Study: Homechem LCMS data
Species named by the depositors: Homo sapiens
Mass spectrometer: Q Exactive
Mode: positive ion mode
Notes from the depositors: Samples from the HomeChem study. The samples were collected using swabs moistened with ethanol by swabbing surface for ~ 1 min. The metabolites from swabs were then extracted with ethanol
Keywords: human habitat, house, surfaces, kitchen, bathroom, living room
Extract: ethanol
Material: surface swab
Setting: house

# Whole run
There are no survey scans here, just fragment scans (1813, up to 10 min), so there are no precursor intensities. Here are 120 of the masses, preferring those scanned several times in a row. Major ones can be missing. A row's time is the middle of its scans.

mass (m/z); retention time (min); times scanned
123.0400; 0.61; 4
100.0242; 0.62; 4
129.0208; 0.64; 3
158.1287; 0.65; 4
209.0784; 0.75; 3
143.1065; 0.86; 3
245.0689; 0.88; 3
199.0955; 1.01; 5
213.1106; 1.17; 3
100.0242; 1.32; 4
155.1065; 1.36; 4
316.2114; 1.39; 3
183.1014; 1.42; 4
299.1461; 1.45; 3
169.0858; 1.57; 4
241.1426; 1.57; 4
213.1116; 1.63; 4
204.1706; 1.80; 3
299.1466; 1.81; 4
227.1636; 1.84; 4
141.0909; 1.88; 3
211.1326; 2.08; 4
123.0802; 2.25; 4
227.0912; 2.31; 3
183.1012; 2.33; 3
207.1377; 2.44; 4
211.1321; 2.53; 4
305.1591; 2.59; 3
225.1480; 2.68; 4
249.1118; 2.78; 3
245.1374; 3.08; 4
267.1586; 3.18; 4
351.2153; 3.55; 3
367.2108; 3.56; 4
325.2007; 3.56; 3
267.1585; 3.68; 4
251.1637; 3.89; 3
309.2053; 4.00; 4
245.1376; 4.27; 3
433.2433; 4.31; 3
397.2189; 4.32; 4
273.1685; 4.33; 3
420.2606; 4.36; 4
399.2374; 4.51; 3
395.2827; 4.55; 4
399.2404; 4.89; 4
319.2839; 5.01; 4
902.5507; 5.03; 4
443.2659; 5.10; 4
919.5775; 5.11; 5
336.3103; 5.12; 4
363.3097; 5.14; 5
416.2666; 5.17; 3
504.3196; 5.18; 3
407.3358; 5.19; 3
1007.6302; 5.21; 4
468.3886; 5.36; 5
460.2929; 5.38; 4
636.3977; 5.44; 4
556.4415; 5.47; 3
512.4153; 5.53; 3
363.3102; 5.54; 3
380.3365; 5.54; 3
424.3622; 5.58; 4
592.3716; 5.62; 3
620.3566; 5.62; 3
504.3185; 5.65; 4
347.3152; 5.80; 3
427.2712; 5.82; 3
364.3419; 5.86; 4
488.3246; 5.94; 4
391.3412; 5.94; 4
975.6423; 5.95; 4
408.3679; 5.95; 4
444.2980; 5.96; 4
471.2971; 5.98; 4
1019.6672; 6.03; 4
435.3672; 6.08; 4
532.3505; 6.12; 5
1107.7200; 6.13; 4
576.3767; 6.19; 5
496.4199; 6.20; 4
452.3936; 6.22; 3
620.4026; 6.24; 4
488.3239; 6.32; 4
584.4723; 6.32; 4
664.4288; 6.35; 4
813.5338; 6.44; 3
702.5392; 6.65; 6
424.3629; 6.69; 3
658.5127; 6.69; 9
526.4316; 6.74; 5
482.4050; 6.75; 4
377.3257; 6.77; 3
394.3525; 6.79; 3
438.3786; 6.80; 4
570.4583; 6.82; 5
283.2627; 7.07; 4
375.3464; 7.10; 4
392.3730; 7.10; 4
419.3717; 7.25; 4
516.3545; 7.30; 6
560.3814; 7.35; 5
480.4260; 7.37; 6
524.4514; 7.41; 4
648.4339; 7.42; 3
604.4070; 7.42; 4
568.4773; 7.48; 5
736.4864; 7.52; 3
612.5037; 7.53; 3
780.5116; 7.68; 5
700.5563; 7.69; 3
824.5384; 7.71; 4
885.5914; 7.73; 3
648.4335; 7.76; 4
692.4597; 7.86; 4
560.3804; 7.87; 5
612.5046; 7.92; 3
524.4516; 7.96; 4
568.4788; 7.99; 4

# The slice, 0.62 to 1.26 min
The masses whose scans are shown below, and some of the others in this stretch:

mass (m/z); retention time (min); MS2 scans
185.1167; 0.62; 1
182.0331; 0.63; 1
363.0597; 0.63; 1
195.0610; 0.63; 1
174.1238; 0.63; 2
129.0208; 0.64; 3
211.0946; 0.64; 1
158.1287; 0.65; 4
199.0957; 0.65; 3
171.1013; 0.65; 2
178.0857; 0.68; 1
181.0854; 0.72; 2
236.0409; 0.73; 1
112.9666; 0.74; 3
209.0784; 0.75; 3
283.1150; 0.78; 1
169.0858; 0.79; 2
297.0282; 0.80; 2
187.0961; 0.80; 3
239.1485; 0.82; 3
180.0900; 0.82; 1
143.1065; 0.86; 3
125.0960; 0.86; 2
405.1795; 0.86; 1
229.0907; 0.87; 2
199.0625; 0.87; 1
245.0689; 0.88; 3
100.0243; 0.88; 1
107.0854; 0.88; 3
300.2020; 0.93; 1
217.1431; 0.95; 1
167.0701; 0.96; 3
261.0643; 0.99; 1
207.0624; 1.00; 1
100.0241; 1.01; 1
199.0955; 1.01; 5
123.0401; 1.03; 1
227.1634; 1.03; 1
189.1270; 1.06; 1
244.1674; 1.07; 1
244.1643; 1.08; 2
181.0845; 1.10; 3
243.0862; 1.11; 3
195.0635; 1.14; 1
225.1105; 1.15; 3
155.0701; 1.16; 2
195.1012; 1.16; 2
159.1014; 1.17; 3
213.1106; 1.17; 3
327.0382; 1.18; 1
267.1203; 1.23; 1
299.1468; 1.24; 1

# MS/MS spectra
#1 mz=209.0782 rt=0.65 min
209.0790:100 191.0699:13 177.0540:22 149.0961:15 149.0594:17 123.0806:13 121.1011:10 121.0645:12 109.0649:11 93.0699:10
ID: Ion C9H14NaO4+, likely [M+Na]+ of C9H14O4; structure open. Another ion of the same compound would help confirm this.
Peak formulas, by exact mass: 93.0699: C7H9+; 109.0649: C7H9O+; 121.0645: C8H9O+; 123.0806: C8H11O+ (loss of CH3NaO3); 149.0594: C9H9O2+; 209.0790: C9H14NaO4+ (precursor)

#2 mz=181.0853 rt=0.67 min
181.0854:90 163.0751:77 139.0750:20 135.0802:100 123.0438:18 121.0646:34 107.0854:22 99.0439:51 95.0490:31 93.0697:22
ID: Ion formula C10H13O3+; adduct and structure open.
Peak formulas, by exact mass: 93.0697: C7H9+ (loss of C3H4O3); 95.0490: C6H7O+ (loss of C4H6O2); 99.0439: C5H7O2+ (loss of C5H6O); 107.0854: C8H11+ (loss of C2H2O3); 121.0646: C8H9O+ (loss of C2H4O2); 123.0438: C7H7O2+ (loss of C3H6O); 135.0802: C9H11O+ (loss of CH2O2); 139.0750: C8H11O2+ (loss of C2H2O); 163.0751: C10H11O2+ (loss of H2O); 181.0854: C10H13O3+ (precursor)

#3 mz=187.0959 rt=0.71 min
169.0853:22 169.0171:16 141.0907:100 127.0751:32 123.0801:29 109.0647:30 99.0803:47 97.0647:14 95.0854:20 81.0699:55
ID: Comes out with scan 1, and the two masses fit one molecule, C9H14O4, as [M+Na]+ there and [M+H]+ here. So this ion is probably C9H15O4+.
Peak formulas, by exact mass: 81.0699: C6H9+; 95.0854: C7H11+ (loss of C2H4O4); 97.0647: C6H9O+ (loss of C3H6O3); 99.0803: C6H11O+ (loss of C3H4O3); 109.0647: C7H9O+ (loss of C2H6O3); 123.0801: C8H11O+ (loss of CH2O2 + H2O); 127.0751: C7H11O2+ (loss of C2H4O2); 141.0907: C8H13O2+ (loss of CH2O2); 169.0853: C9H13O3+ (loss of H2O)

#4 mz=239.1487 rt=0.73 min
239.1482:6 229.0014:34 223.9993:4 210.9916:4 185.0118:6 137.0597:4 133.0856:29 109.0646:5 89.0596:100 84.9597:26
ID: Likely pentaethylene glycol, OCCOCCOCCOCCOCCO or a close isomer (C10H22O6, [M+H]+).
Peak formulas, by exact mass: 89.0596: C4H9O2+; 109.0646: C7H9O+; 133.0856: C6H13O3+; 137.0597: C8H9O2+; 239.1482: C10H23O6+ (precursor)
Ranked candidates for C10H22O6 [M+H]+: pentaethylene glycol, OCCOCCOCCOCCOCCO: 43%; other: 57%

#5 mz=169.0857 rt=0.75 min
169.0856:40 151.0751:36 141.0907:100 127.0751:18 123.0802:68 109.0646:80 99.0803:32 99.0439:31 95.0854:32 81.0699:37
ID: Ion formula C9H13O3+; adduct and structure open.
Peak formulas, by exact mass: 81.0699: C6H9+ (loss of C3H4O3); 95.0854: C7H11+ (loss of C2H2O3); 99.0439: C5H7O2+ (loss of C4H6O); 99.0803: C6H11O+ (loss of C3H2O2); 109.0646: C7H9O+ (loss of C2H4O2); 123.0802: C8H11O+ (loss of CH2O2); 127.0751: C7H11O2+ (loss of C2H2O); 141.0907: C8H13O2+ (loss of CO); 151.0751: C9H11O2+ (loss of H2O); 169.0856: C9H13O3+ (precursor)

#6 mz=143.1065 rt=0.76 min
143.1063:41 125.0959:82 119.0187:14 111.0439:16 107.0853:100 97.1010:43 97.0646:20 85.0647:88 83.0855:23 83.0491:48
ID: Ion C8H15O2+, likely [M+H]+ of C8H14O2; structure open.
Peak formulas, by exact mass: 83.0491: C5H7O+ (loss of C3H8O); 83.0855: C6H11+ (loss of C2H4O2); 85.0647: C5H9O+ (loss of C3H6O); 97.0646: C6H9O+ (loss of C2H6O); 97.1010: C7H13+ (loss of CH2O2); 107.0853: C8H11+ (loss of 2 H2O); 125.0959: C8H13O+ (loss of H2O); 143.1063: C8H15O2+ (precursor)

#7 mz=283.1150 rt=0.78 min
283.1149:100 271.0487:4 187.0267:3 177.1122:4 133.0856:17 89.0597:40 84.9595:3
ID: Ion formula probably C12H20NaO6+. This scan alone may not settle the call.
Peak formulas, by exact mass: 89.0597: C4H9O2+; 133.0856: C6H13O3+; 177.1122: C8H17O4+; 283.1149: C12H20NaO6+ (precursor)

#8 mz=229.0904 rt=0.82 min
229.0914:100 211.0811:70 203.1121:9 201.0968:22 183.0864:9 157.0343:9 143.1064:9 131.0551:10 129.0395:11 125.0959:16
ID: Precursor loses H2O to 211.0811. Fragments with one fitting formula: 143.1064 C8H15O2+, 125.0959 C8H13O+.

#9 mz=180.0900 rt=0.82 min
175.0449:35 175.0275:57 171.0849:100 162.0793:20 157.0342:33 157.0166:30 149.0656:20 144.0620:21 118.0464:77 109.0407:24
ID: Precursor loses H2O to 162.0793.

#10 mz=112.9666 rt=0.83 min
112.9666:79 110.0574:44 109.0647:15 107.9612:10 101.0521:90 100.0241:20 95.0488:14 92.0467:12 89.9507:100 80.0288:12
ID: No confident match or formula.

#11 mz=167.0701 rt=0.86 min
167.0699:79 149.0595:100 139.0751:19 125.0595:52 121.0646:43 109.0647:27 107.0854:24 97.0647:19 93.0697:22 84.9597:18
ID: Ion C9H11O3+, likely [M+H]+ of C9H10O3; structure open.
Peak formulas, by exact mass: 93.0697: C7H9+ (loss of C2H2O3); 97.0647: C6H9O+ (loss of C3H2O2); 109.0647: C7H9O+ (loss of C2H2O2); 121.0646: C8H9O+ (loss of CH2O2); 125.0595: C7H9O2+ (loss of C2H2O); 139.0751: C8H11O2+ (loss of CO); 149.0595: C9H9O2+ (loss of H2O); 167.0699: C9H11O3+ (precursor)

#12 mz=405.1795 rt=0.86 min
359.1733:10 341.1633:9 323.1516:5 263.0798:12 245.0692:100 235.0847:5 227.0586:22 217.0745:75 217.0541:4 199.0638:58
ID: Ranked ion formulas (unconfirmed): C16H29N4O6S+ 0.36.

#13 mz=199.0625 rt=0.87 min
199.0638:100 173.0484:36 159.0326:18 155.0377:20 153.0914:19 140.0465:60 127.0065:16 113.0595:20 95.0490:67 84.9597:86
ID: Fragments with one fitting formula: 95.0490 C6H7O+.

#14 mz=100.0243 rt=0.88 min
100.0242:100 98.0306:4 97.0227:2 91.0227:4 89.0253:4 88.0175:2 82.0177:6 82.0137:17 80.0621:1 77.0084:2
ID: Precursor loses H2O to 82.0137.

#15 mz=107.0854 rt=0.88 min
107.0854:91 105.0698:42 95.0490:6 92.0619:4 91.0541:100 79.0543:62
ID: Appears at about the same time as scan 6, and together they fit one molecule, C8H14O2, as [M+H]+ there and [M+H-2H2O]+ here. That would make the ion C8H11+.
Peak formulas, by exact mass: 79.0543: C6H7+ (loss of C2H4); 91.0541: C7H7+ (loss of CH4); 107.0854: C8H11+ (precursor)

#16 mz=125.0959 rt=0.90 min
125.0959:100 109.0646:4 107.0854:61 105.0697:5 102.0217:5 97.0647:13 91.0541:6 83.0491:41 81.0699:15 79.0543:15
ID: Comes out with scan 6, and the two masses fit one molecule, C8H14O2, as [M+H]+ there and [M+H-H2O]+ here. That would make the ion C8H13O+.
Peak formulas, by exact mass: 79.0543: C6H7+ (loss of C2H6O); 81.0699: C6H9+ (loss of C2H4O); 83.0491: C5H7O+ (loss of C3H6); 91.0541: C7H7+; 97.0647: C6H9O+ (loss of C2H4); 107.0854: C8H11+ (loss of H2O); 109.0646: C7H9O+ (loss of CH4); 125.0959: C8H13O+ (precursor)

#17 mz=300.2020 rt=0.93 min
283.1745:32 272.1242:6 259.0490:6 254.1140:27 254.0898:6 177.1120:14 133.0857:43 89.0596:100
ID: C12H26O7, seen as [M+NH4]+; assigned to Hexaethylene glycol, OCCOCCOCCOCCOCCOCCO.
Peak formulas, by exact mass: 89.0596: C4H9O2+ from *CCOCCO; 133.0857: C6H13O3+ from *CCOCCOCCO; 283.1745: C12H27O7+ (loss of NH3)
Ranked candidates for C12H26O7 [M+NH4]+: Hexaethylene glycol, OCCOCCOCCOCCOCCOCCO: 92%; other: 8%

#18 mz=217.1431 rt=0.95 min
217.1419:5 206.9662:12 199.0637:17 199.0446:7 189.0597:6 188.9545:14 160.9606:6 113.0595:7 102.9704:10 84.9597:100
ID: Ion formula probably C11H21O4+. This scan alone may not settle the call. Much of the strong signal is not assigned to this ion.

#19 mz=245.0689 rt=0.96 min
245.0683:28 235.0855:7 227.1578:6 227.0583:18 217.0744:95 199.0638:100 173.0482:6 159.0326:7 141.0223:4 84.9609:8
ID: Likely metal adduct ion.

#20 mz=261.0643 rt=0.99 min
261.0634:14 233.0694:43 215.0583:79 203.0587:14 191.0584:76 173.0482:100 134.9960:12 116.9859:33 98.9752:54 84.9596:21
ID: Precursor loses CO to 233.0694, CH2O2 to 215.0583.

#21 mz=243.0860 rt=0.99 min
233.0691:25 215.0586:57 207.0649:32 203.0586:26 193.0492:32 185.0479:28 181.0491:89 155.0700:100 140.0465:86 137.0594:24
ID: Ion C11H15O6+, likely [M+H]+ of C11H14O6; structure open. Likely class: Organooxygen compounds.
Peak formulas, by exact mass: 137.0594: C8H9O2+; 140.0465: C7H8O3+•; 155.0700: C8H11O3+ (loss of C3H4O3); 181.0491: C9H9O4+ (loss of C2H6O2); 193.0492: C10H9O4+; 207.0649: C11H11O4+ (loss of 2 H2O)
Ranked candidates for C11H14O6 [M+H]+: 2,3-dihydroxy-1-(4-hydroxy-3,5-dimethoxyphenyl)propan-1-one, COc1cc(C(=O)C(O)CO)cc(OC)c1O: 48%; methyl 2-hydroxy-2-(4-hydroxy-3,5-dimethoxyphenyl)acetate, COC(=O)C(O)c1cc(OC)c(O)c(OC)c1: 4%; other: 48%

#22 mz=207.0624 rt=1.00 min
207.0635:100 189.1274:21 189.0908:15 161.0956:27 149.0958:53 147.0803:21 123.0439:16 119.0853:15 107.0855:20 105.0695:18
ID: Ion formula probably C9H12NaO4+. Another ion of the same compound would help confirm this.

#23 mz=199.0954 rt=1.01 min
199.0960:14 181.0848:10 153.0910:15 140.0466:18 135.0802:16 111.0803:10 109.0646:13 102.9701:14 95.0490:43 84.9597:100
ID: Ion formula probably C10H15O4+. This scan alone may not settle the call.
Peak formulas, by exact mass: 95.0490: C6H7O+; 109.0646: C7H9O+ (loss of C3H6O3); 111.0803: C7H11O+ (loss of C3H4O3); 135.0802: C9H11O+ (loss of CH2O2 + H2O); 140.0466: C7H8O3+•; 153.0910: C9H13O2+ (loss of CH2O2); 181.0848: C10H13O3+ (loss of H2O); 199.0960: C10H15O4+ (precursor)
Ranked candidates for C10H14O4 [M+H]+: 1-(2-methyl-5-oxooxolan-2-yl)pentane-1,4-dione, CC(=O)CCC(=O)C1(C)CCC(=O)O1: 8%; 2-[5-oxo-2-(3-oxobutyl)oxolan-2-yl]acetaldehyde, CC(=O)CCC1(CC=O)CCC(=O)O1: 3%; other: 89%

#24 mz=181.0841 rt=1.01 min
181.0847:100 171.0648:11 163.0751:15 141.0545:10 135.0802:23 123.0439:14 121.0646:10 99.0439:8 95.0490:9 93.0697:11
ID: Ion formula C10H13O3+; adduct and structure open.
Peak formulas, by exact mass: 93.0697: C7H9+ (loss of C3H4O3); 95.0490: C6H7O+ (loss of C4H6O2); 99.0439: C5H7O2+ (loss of C5H6O); 121.0646: C8H9O+ (loss of C2H4O2); 123.0439: C7H7O2+ (loss of C3H6O); 135.0802: C9H11O+ (loss of CH2O2); 141.0545: C7H9O3+ (loss of C3H4); 163.0751: C10H11O2+ (loss of H2O); 181.0847: C10H13O3+ (precursor)

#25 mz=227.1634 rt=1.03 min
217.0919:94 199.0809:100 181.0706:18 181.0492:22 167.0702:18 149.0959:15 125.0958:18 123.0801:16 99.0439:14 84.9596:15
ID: Ion formula C13H23O3+; adduct and structure open. This scan alone may not settle the call. Much of the strong signal is not assigned to this ion.

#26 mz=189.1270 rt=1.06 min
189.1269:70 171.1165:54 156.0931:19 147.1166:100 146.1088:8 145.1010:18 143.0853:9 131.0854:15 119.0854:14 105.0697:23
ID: Ion formula C13H17O+; adduct and structure open.
Peak formulas, by exact mass: 105.0697: C8H9+ (loss of C5H8O); 119.0854: C9H11+ (loss of C4H6O); 131.0854: C10H11+ (loss of C3H6O); 143.0853: C11H11+ (loss of C2H6O); 145.1010: C11H13+ (loss of C2H4O); 147.1166: C11H15+ (loss of C2H2O); 156.0931: C12H12+•; 171.1165: C13H15+ (loss of H2O); 189.1269: C13H17O+ (precursor)

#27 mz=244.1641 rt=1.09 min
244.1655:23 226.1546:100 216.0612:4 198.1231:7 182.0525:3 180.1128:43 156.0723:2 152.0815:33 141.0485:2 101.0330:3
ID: Ion formula probably C11H22N3O3+.
Peak formulas, by exact mass: 180.1128: C9H14N3O+; 198.1231: C9H16N3O2+ (loss of C2H6O); 226.1546: C11H20N3O2+ (loss of H2O); 244.1655: C11H22N3O3+ (precursor)

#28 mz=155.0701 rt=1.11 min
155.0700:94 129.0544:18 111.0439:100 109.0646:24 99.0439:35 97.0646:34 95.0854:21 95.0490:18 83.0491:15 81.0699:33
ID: Ion formula C8H11O3+; adduct and structure open.
Peak formulas, by exact mass: 81.0699: C6H9+ (loss of C2H2O3); 83.0491: C5H7O+ (loss of C3H4O2); 95.0490: C6H7O+ (loss of C2H4O2); 97.0646: C6H9O+ (loss of C2H2O2); 99.0439: C5H7O2+ (loss of C3H4O); 109.0646: C7H9O+ (loss of CH2O2); 111.0439: C6H7O2+ (loss of C2H4O); 129.0544: C6H9O3+ (loss of C2H2); 155.0700: C8H11O3+ (precursor)

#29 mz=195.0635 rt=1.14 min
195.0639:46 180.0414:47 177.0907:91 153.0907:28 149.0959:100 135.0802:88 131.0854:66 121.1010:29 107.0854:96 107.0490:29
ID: Ion formula probably C8H12NaO4+. Much of the strong signal is not assigned to this ion.

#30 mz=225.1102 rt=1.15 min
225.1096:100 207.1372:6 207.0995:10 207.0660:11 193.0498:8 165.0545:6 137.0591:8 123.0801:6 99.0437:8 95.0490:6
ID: Ion formula probably C10H18NaO4+. This scan alone may not settle the call.
Peak formulas, by exact mass: 95.0490: C6H7O+; 99.0437: C5H7O2+; 123.0801: C8H11O+; 137.0591: C8H9O2+; 207.0995: C10H16NaO3+ (loss of H2O); 225.1096: C10H18NaO4+ (precursor)

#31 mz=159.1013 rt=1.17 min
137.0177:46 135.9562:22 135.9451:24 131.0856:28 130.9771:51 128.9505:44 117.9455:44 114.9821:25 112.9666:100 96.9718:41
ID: Ion C8H15O3+, likely [M+H]+ of C8H14O3; structure open. Much of the strong signal is not assigned to this ion.

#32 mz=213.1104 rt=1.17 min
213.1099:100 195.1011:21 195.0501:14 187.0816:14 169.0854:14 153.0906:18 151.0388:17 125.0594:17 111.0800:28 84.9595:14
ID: Precursor loses H2O to 195.1011, C2H4O2 to 153.0906. Fragments with one fitting formula: 125.0594 C7H9O2+, 111.0800 C7H11O+.

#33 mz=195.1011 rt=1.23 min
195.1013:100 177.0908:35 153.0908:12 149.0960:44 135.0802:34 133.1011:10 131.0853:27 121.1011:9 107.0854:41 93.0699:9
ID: Ion formula C11H15O3+; adduct and structure open.
Peak formulas, by exact mass: 93.0699: C7H9+; 107.0854: C8H11+ (loss of C3H4O3); 121.1011: C9H13+ (loss of C2H2O3); 131.0853: C10H11+ (loss of CH2O2 + H2O); 133.1011: C10H13+ (loss of CH2O3); 135.0802: C9H11O+ (loss of C2H4O2); 149.0960: C10H13O+ (loss of CH2O2); 153.0908: C9H13O2+ (loss of C2H2O); 177.0908: C11H13O2+ (loss of H2O); 195.1013: C11H15O3+ (precursor)

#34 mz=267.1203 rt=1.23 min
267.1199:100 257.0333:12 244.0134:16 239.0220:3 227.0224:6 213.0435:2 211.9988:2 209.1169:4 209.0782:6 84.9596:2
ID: Ion formula probably C12H20NaO5+. Another ion of the same compound would help confirm this.

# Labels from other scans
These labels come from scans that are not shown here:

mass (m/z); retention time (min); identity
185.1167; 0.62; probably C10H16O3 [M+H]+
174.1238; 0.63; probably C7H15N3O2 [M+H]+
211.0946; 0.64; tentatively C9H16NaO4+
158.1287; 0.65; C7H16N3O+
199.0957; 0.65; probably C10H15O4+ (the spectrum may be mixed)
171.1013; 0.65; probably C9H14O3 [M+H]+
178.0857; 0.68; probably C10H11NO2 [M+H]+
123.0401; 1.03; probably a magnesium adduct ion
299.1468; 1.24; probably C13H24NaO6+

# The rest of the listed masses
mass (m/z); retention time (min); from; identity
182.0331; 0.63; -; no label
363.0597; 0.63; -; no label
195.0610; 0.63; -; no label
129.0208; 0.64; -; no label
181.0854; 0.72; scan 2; C10H13O3+
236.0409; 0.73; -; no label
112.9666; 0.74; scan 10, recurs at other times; no label (perhaps background, or a peak's tail)
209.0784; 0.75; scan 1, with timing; probably [M+Na]+ of the molecule that gives 187.0961 (C9H14O4)
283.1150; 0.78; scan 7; tentatively C12H20NaO6+
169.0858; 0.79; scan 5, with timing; probably [M+H-H2O]+ of the molecule that gives 187.0961 (C9H14O4)
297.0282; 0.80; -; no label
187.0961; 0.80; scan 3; probably C9H14O4 [M+H]+
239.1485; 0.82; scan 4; likely pentaethylene glycol or an isomer, C10H22O6 [M+H]+, usually a lab contaminant
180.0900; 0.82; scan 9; no label
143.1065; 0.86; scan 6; probably C8H14O2 [M+H]+
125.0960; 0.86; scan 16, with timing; probably [M+H-H2O]+ of the molecule that gives 143.1065 (C8H14O2)
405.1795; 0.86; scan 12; no label
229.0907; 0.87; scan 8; no label
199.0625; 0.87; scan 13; no label
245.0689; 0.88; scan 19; probably a metal adduct ion
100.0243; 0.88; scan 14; no label
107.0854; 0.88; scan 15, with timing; probably [M+H-2H2O]+ of the molecule that gives 143.1065 (C8H14O2)
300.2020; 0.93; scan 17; Hexaethylene glycol, C12H26O7 [M+NH4]+, usually a lab contaminant
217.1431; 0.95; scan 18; tentatively C11H21O4+ (the spectrum may be mixed)
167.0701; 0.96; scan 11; probably C9H10O3 [M+H]+
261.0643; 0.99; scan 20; no label
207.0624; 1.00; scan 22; tentatively C9H12NaO4+
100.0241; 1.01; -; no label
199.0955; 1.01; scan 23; tentatively C10H15O4+
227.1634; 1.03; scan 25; probably C13H23O3+ (the spectrum may be mixed)
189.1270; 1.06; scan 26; C13H17O+
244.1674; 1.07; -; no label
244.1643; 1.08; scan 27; tentatively C11H22N3O3+
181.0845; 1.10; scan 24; C10H13O3+
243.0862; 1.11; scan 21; probably C11H14O6 [M+H]+
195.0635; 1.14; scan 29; tentatively C8H12NaO4+ (the spectrum may be mixed)
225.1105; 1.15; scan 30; tentatively C10H18NaO4+
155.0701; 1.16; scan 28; C8H11O3+
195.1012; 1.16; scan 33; C11H15O3+
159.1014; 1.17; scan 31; probably C8H14O3 [M+H]+ (the spectrum may be mixed)
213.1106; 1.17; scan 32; no label
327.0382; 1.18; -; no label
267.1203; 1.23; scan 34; tentatively C12H20NaO5+

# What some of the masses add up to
- At 0.80 min, 3 masses probably come from one molecule, C9H14O4: 187.0961 [M+H]+, 209.0784 [M+Na]+ and 169.0858 [M+H-H2O]+.
- At 0.86 min, 3 masses probably come from one molecule, C8H14O2: 143.1065 [M+H]+, 125.0960 [M+H-H2O]+ and 107.0854 [M+H-2H2O]+.